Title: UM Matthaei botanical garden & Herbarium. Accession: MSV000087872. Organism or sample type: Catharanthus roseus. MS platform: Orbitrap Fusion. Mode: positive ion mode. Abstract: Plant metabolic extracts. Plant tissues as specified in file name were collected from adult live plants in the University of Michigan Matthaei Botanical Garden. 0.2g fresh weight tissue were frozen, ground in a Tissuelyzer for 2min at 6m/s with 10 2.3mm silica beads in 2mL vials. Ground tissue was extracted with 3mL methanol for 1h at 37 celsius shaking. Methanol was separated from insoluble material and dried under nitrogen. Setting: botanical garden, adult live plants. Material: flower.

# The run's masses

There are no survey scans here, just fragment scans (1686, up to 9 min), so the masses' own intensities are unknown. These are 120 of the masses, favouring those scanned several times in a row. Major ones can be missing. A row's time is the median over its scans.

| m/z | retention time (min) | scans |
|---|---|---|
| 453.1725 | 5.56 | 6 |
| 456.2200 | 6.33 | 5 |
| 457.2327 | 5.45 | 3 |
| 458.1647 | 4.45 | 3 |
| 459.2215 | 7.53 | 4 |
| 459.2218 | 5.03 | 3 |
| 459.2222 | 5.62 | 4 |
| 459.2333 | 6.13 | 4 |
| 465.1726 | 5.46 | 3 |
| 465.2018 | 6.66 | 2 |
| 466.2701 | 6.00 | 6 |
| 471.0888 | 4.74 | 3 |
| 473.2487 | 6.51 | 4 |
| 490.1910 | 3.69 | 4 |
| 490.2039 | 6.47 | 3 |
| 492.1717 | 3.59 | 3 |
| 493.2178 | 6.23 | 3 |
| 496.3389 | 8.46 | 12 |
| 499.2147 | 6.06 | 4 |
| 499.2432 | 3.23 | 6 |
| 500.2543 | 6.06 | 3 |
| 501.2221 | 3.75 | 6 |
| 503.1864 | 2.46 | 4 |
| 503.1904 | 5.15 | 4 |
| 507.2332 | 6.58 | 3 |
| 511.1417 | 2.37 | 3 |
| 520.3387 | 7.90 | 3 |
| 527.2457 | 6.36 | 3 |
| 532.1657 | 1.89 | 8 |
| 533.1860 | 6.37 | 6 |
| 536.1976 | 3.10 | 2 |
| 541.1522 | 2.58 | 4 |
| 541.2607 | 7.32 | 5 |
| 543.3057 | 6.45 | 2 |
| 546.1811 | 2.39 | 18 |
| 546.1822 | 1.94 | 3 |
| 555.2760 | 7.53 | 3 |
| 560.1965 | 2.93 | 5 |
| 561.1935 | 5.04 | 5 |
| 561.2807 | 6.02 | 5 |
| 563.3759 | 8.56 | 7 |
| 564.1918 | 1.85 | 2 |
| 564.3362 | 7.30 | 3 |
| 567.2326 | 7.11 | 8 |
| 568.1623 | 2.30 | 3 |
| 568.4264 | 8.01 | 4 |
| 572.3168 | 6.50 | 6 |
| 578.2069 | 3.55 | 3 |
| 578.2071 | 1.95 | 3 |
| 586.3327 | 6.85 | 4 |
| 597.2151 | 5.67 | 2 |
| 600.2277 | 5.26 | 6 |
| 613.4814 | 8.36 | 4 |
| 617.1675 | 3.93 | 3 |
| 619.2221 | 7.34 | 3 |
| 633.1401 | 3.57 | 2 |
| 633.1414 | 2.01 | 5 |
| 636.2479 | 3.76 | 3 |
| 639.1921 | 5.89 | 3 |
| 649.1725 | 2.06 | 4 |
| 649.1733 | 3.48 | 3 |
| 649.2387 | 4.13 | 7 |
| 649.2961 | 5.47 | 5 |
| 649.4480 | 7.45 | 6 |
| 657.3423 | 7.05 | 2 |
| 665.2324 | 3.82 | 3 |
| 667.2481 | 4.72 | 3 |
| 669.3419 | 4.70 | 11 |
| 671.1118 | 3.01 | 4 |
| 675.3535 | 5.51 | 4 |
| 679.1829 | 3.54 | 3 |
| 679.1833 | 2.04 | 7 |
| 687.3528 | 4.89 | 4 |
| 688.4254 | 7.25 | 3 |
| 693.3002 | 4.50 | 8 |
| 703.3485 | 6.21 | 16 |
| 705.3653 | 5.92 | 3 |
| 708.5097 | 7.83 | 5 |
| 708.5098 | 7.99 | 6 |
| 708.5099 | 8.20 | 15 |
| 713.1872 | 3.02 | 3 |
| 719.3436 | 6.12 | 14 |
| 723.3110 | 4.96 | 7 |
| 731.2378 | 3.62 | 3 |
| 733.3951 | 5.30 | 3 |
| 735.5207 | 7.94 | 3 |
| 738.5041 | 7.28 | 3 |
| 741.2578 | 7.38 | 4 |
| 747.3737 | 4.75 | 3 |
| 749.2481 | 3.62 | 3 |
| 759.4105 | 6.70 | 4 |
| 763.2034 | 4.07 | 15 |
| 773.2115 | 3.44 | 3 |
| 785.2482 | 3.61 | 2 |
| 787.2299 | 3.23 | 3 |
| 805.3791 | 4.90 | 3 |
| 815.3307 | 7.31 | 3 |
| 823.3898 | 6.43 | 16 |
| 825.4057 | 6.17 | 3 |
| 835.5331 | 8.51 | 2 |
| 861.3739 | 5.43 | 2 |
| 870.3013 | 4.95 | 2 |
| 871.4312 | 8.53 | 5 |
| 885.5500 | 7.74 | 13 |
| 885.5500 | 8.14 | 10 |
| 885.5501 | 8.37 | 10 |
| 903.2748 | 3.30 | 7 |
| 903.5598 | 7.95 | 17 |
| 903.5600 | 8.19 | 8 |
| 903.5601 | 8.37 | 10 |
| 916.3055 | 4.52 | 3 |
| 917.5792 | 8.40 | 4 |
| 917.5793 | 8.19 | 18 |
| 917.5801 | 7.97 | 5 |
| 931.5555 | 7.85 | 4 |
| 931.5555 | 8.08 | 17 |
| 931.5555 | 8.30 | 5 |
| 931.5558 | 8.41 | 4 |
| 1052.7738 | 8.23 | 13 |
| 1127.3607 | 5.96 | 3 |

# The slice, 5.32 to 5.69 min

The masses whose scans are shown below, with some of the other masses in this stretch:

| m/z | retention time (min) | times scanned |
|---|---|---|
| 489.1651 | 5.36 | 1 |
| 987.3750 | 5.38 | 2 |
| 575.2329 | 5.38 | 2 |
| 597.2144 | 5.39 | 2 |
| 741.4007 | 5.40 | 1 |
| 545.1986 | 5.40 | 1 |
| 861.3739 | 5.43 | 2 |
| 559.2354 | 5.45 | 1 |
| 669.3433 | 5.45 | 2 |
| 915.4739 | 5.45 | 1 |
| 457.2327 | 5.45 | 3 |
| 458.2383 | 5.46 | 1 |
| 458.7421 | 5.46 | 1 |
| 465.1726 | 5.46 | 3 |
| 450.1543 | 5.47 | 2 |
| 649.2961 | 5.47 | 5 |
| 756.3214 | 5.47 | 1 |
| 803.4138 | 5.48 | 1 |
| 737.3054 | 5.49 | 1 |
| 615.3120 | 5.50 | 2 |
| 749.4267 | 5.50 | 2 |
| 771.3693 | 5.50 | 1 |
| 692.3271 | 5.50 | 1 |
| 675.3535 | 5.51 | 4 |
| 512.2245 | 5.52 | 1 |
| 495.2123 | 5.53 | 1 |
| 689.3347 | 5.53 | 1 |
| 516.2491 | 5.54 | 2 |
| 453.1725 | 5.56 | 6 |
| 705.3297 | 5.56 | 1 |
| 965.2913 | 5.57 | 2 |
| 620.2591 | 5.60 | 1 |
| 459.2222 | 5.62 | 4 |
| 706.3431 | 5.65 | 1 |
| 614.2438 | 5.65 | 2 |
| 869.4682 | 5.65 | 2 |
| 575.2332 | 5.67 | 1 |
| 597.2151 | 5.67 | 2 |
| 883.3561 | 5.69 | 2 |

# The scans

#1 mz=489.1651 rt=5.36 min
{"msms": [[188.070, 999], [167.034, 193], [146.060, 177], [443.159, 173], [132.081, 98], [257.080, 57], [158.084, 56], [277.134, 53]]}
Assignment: Losses from the precursor: CH2O2 to 443.159. Formula candidates: C27H25N2O7+ 0.64. The first would be C27H24N2O7 as [M+H]+. Under C27H25N2O7+: assigned ions: 443.159 C26H23N2O5+, 277.134 C18H17N2O+, 257.080 C15H13O4+, 188.070 C11H10NO2+, 167.034 C8H7O4+, 146.060 C9H8NO+, 132.081 C9H10N+.

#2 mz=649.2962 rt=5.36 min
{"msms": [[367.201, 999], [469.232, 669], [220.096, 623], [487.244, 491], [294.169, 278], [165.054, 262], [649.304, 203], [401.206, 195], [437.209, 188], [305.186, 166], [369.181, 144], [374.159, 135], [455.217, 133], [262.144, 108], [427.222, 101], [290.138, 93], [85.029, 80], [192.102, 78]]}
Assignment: Losses from the precursor: C6H10O5 to 487.244, C6H12O6 to 469.232. Low-mass fragments fit 85.029 C4H5O2+. Formula candidates: C32H45N2O12+ 0.13.

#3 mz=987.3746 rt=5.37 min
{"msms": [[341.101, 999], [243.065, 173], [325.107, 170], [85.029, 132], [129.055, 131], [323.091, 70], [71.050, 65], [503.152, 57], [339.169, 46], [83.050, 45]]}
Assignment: Low-mass fragments fit 129.055 C6H9O3+, 85.029 C4H5O2+, 71.050 C4H7O+.

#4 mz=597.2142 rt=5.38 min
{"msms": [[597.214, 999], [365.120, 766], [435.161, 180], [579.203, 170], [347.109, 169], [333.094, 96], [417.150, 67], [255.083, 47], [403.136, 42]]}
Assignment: C26H38NaO14+; most likely C26H38O14 as [M+Na]+. No structure assigned.
Peaks:
- 255.083: C10H16NaO6+
- 333.094: C15H18NaO7+
- 347.109: C16H20NaO7+
- 365.120: C16H22NaO8+
- 403.136: C19H24NaO8+
- 417.150: C20H26NaO8+
- 435.161: C20H28NaO9+
- 579.203: C26H36NaO13+ loss of H2O
- 597.214: C26H38NaO14+ (precursor)

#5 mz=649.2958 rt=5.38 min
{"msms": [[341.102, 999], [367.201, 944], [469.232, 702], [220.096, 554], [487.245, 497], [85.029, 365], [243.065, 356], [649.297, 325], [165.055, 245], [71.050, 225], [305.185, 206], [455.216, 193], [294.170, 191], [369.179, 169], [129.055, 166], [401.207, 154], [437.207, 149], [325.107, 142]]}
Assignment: Losses from the precursor: C6H10O5 to 487.245, C6H12O6 to 469.232. Low-mass fragments fit 129.055 C6H9O3+, 85.029 C4H5O2+, 71.050 C4H7O+.

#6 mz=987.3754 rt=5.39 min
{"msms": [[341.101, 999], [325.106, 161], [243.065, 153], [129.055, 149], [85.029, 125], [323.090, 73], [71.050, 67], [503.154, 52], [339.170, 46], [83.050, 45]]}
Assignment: Low-mass fragments fit 129.055 C6H9O3+, 85.029 C4H5O2+, 71.050 C4H7O+.

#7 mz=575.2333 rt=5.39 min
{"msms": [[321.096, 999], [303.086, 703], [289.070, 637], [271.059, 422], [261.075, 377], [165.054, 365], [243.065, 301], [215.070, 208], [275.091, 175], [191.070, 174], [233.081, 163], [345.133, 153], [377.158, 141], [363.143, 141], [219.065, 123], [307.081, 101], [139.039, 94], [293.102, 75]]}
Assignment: Comes out with scan 4, and the two masses fit one molecule, C26H38O14, as [M+Na]+ there and [M+H]+ here. So this ion is probably C26H39O14+.
Peaks:
- 139.039: C7H7O3+
- 165.054: C9H9O3+
- 191.070: C11H11O3+
- 215.070: C13H11O3+
- 219.065: C12H11O4+
- 233.081: C13H13O4+
- 243.065: C14H11O4+
- 261.075: C14H13O5+
- 271.059: C15H11O5+
- 275.091: C15H15O5+
- 289.070: C15H13O6+
- 293.102: C15H17O6+
- 303.086: C16H15O6+
- 307.081: C15H15O7+
- 321.096: C16H17O7+
- 363.143: C19H23O7+
- 377.158: C20H25O7+

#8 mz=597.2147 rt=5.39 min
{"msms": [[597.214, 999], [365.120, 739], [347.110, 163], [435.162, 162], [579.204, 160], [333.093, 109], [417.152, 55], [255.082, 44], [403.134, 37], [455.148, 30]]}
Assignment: C26H38NaO14+; most likely C26H38O14 as [M+Na]+. No structure assigned.
Peaks:
- 255.082: C10H16NaO6+
- 333.093: C15H18NaO7+
- 347.110: C16H20NaO7+
- 365.120: C16H22NaO8+
- 403.134: C19H24NaO8+
- 417.152: C20H26NaO8+
- 435.162: C20H28NaO9+
- 579.204: C26H36NaO13+ loss of H2O
- 597.214: C26H38NaO14+ (precursor)

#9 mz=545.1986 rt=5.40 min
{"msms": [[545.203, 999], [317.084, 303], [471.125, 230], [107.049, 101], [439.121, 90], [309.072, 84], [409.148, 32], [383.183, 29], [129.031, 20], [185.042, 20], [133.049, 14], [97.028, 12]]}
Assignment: Formula candidates: C26H34NaO11+ 0.59. The first would be C26H34O11 as [M+Na]+. Under C26H34NaO11+: fragments: 471.125 C22H24NaO10+, 383.183 C21H28NaO5+, 317.084 C11H18NaO9+, 309.072 C16H14NaO5+, 185.042 C6H10NaO5+, 133.049 C5H9O4+, 129.031 C7H6NaO+, 107.049 C7H7O+, 97.028 C5H5O2+.

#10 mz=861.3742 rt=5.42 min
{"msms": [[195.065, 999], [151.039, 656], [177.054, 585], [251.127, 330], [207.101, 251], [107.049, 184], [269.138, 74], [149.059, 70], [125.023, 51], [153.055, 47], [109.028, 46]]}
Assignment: C40H61O20+; most likely C20H30O10 as [2M+H]+. No structure assigned. Another ion of the same compound would help confirm this.
Peaks:
- 107.049: C7H7O+
- 109.028: C6H5O2+
- 125.023: C6H5O3+
- 149.059: C9H9O2+
- 151.039: C8H7O3+
- 153.055: C8H9O3+
- 177.054: C10H9O3+
- 195.065: C10H11O4+
- 207.101: C12H15O3+
- 251.127: C14H19O4+
- 269.138: C14H21O5+

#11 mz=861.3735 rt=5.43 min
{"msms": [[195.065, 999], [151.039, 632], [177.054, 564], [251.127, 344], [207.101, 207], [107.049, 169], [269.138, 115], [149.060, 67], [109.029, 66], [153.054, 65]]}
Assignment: C40H61O20+; most likely C20H30O10 as [2M+H]+. No structure assigned. Another ion of the same compound would help confirm this.
Peaks:
- 107.049: C7H7O+
- 109.029: C6H5O2+
- 149.060: C9H9O2+
- 151.039: C8H7O3+
- 153.054: C8H9O3+
- 177.054: C10H9O3+
- 195.065: C10H11O4+
- 207.101: C12H15O3+
- 251.127: C14H19O4+
- 269.138: C14H21O5+

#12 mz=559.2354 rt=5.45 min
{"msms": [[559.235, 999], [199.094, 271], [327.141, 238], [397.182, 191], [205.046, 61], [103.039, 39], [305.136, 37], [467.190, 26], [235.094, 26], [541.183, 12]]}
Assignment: Ion formula probably C26H39O13+. A better scan would help confirm this.

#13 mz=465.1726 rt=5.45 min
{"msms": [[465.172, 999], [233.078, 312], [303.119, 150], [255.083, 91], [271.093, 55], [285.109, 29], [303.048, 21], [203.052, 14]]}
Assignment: C21H30NaO10+; most likely C21H30O10 as [M+Na]+. No structure assigned. Class: Prenol lipids.
Peaks:
- 203.052: C6H12NaO6+
- 233.078: C11H14NaO4+
- 255.083: C10H16NaO6+
- 271.093: C14H16NaO4+
- 285.109: C15H18NaO4+
- 303.048: C13H12NaO7+
- 303.119: C15H20NaO5+
- 465.172: C21H30NaO10+ (precursor)

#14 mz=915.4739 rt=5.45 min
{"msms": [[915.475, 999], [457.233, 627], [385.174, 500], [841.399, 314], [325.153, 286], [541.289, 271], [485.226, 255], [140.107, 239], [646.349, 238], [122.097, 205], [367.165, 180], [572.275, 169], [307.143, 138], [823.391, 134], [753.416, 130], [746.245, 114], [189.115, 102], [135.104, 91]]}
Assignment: Ion formula probably C45H72NO18+. The selected precursor is its M+1 isotope peak.

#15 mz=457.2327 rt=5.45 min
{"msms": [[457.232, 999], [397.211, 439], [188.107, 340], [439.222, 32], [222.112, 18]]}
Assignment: [M+H]+ of C25H32N2O6, probably Vindoline, CCC12C=CCN3CCC4(c5ccc(OC)cc5N(C)C4C(O)(C(=O)OC)C1OC(C)=O)C32.
Possible structures for C25H32N2O6 [M+H]+ (probability):
- 80% Vindoline, CCC12C=CCN3CCC4(c5ccc(OC)cc5N(C)C4C(O)(C(=O)OC)C1OC(C)=O)C32
- 7% CCC12C=CCN3CCC4(c5cc(C)c(OC)cc5NC4C(O)(C(=O)OC)C1OC(C)=O)C32
- 13% not listed
Peaks:
- 188.107: C12H14NO+
- 222.112: C12H16NO3+
- 397.211: C23H29N2O4+ loss of C2H4O2
- 439.222: C25H31N2O5+ loss of H2O
- 457.232: C25H33N2O6+ (precursor)

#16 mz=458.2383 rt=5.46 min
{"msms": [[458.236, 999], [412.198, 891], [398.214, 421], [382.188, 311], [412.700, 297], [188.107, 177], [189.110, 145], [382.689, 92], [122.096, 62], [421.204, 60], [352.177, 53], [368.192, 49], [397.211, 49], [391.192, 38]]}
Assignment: Tentatively Vindoline, CCC12C=CCN3CCC4(c5ccc(OC)cc5N(C)C4C(O)(C(=O)OC)C1OC(C)=O)C32 or a related isomer (C25H32N2O6, [M+H]+). The selected precursor is its M+1 isotope peak.

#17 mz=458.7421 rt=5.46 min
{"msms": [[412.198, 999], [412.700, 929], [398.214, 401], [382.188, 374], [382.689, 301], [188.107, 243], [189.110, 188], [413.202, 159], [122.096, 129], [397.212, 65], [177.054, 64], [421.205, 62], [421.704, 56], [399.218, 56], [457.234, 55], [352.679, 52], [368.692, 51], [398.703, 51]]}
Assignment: Losses from the precursor: C2H6O to 412.700. Low-mass fragments fit 122.096 C8H12N+.

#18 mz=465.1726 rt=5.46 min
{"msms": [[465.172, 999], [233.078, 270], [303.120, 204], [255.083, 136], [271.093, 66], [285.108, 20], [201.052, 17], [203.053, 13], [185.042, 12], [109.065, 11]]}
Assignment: C21H30NaO10+; most likely C21H30O10 as [M+Na]+. No structure assigned. Class: Prenol lipids.
Peaks:
- 109.065: C7H9O+
- 185.042: C6H10NaO5+
- 201.052: C10H10NaO3+
- 203.053: C6H12NaO6+
- 233.078: C11H14NaO4+
- 255.083: C10H16NaO6+
- 271.093: C14H16NaO4+
- 285.108: C15H18NaO4+
- 303.120: C15H20NaO5+
- 465.172: C21H30NaO10+ (precursor)

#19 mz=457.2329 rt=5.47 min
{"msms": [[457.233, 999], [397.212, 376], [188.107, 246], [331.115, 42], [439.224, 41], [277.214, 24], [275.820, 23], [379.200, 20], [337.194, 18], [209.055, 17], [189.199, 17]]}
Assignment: [M+H]+ of C25H32N2O6, probably Vindoline, CCC12C=CCN3CCC4(c5ccc(OC)cc5N(C)C4C(O)(C(=O)OC)C1OC(C)=O)C32.
Possible structures for C25H32N2O6 [M+H]+ (probability):
- 78% Vindoline, CCC12C=CCN3CCC4(c5ccc(OC)cc5N(C)C4C(O)(C(=O)OC)C1OC(C)=O)C32
- 7% CCC12C=CCN3CCC4(c5cc(C)c(OC)cc5NC4C(O)(C(=O)OC)C1OC(C)=O)C32
- 15% not listed
Peaks:
- 188.107: C12H14NO+
- 209.055: C9H9N2O4+
- 379.200: C23H27N2O3+ loss of C2H6O3
- 397.212: C23H29N2O4+ loss of C2H4O2
- 439.224: C25H31N2O5+ loss of H2O
- 457.233: C25H33N2O6+ (precursor)

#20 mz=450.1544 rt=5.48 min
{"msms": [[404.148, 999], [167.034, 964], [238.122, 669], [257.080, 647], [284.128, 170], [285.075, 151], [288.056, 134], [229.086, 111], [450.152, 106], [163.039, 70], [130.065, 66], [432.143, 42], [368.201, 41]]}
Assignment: C25H24NO7+; most likely C25H23NO7 as [M+H]+. No structure assigned.
Peaks:
- 130.065: C9H8N+
- 163.039: C9H7O3+
- 167.034: C8H7O4+
- 229.086: C14H13O3+
- 238.122: C16H16NO+
- 257.080: C15H13O4+
- 284.128: C17H18NO3+
- 285.075: C16H13O5+
- 404.148: C24H22NO5+ loss of CH2O2
- 432.143: C25H22NO6+ loss of H2O
- 450.152: C25H24NO7+ (precursor)

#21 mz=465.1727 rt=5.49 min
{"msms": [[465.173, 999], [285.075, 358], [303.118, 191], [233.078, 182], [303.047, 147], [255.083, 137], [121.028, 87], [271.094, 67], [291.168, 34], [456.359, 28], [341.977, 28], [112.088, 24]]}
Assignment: Ion formula probably C21H30NaO10+.
Possible structures for C21H30O10 [M+Na]+ (probability):
- 12% COC(=O)CCc1ccc2c(c1OC1OC(CO)C(O)C(O)C1O)CC(O)C(C)(C)O2
- 88% not listed
Peaks:
- 121.028: C7H5O2+
- 233.078: C11H14NaO4+
- 255.083: C10H16NaO6+
- 271.094: C14H16NaO4+
- 303.047: C13H12NaO7+
- 465.173: C21H30NaO10+ (precursor)

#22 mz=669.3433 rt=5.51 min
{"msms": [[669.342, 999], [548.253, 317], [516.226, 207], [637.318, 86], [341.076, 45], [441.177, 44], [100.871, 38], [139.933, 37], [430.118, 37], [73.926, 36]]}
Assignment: Ion formula probably C42H45N4O4+.
Possible structures for C42H44N4O4 [M+H]+ (probability):
- 16% CCC12C=CCN3CCC4(C(=C(C(=O)OC)C1)Nc1ccc(C5CC67c8ccccc8NC68C=CC6(C=CCN5C67)CC8C(=O)OC)cc14)C32 (in silico)
- 84% not listed
Peaks:
- 430.118: C27H16N3O3+
- 516.226: C33H30N3O3+
- 548.253: C34H34N3O4+
- 637.318: C41H41N4O3+ loss of CH4O
- 669.342: C42H45N4O4+ (precursor)

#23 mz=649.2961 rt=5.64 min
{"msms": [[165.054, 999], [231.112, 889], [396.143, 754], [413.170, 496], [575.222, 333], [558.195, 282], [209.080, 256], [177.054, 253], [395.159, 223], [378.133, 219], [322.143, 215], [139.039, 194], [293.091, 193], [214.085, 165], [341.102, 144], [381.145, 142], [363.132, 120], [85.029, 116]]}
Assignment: Low-mass fragments fit 85.029 C4H5O2+.

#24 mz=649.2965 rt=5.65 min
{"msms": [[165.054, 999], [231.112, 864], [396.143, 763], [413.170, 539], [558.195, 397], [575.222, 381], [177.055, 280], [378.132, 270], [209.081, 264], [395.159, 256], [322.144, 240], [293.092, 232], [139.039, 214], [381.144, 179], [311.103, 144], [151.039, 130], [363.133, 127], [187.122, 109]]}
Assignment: Low-mass fragments fit 139.039 C7H7O3+. Formula candidates: C32H45N2O12+ 0.15.

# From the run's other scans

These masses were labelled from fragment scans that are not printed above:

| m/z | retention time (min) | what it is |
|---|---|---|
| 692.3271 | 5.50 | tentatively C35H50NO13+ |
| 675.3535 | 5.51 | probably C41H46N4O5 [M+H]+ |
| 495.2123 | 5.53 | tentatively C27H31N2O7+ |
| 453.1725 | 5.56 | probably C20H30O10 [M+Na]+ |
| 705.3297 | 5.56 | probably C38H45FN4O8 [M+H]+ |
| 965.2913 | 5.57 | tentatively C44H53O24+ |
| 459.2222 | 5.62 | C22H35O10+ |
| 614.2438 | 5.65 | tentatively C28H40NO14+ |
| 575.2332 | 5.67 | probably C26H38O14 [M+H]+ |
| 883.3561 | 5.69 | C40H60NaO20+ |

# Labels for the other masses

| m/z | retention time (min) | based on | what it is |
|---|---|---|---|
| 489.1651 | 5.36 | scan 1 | unknown |
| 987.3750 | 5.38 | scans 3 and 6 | unknown |
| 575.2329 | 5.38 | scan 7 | probably C26H38O14 [M+H]+ |
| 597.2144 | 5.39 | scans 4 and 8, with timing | probably [M+Na]+ of the molecule that gives 575.2329 (C26H38O14) |
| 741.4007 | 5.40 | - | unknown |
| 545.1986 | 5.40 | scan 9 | unknown |
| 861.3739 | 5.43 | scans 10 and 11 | probably C20H30O10 [2M+H]+ |
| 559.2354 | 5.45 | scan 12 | tentatively C26H39O13+ |
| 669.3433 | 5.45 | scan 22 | tentatively C42H45N4O4+ |
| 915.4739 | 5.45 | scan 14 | perhaps an isotope peak of C45H72NO18+ |
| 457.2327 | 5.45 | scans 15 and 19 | likely Vindoline, C25H32N2O6 [M+H]+ |
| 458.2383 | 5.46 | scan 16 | perhaps an isotope peak of C25H33N2O6+ |
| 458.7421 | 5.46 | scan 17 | unknown |
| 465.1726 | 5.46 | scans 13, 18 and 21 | probably C21H30O10 [M+Na]+ |
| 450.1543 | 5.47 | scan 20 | probably C25H23NO7 [M+H]+ |
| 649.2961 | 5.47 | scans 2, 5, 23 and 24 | unknown |
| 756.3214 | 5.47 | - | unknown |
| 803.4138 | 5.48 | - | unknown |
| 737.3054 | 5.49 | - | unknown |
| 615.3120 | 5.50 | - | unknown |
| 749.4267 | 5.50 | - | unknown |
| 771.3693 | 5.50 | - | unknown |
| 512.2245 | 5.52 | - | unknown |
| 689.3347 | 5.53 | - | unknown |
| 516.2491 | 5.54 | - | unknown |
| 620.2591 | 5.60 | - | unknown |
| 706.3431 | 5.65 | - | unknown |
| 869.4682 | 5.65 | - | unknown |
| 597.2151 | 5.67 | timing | probably [M+Na]+ of the molecule that gives 575.2332 (C26H38O14) |

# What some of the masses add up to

- At 5.38 min, 2 masses probably come from one molecule, C26H38O14: 575.2329 [M+H]+ and 597.2144 [M+Na]+.
- At 5.67 min, 2 masses probably come from one molecule, C26H38O14: 575.2332 [M+H]+ and 597.2151 [M+Na]+.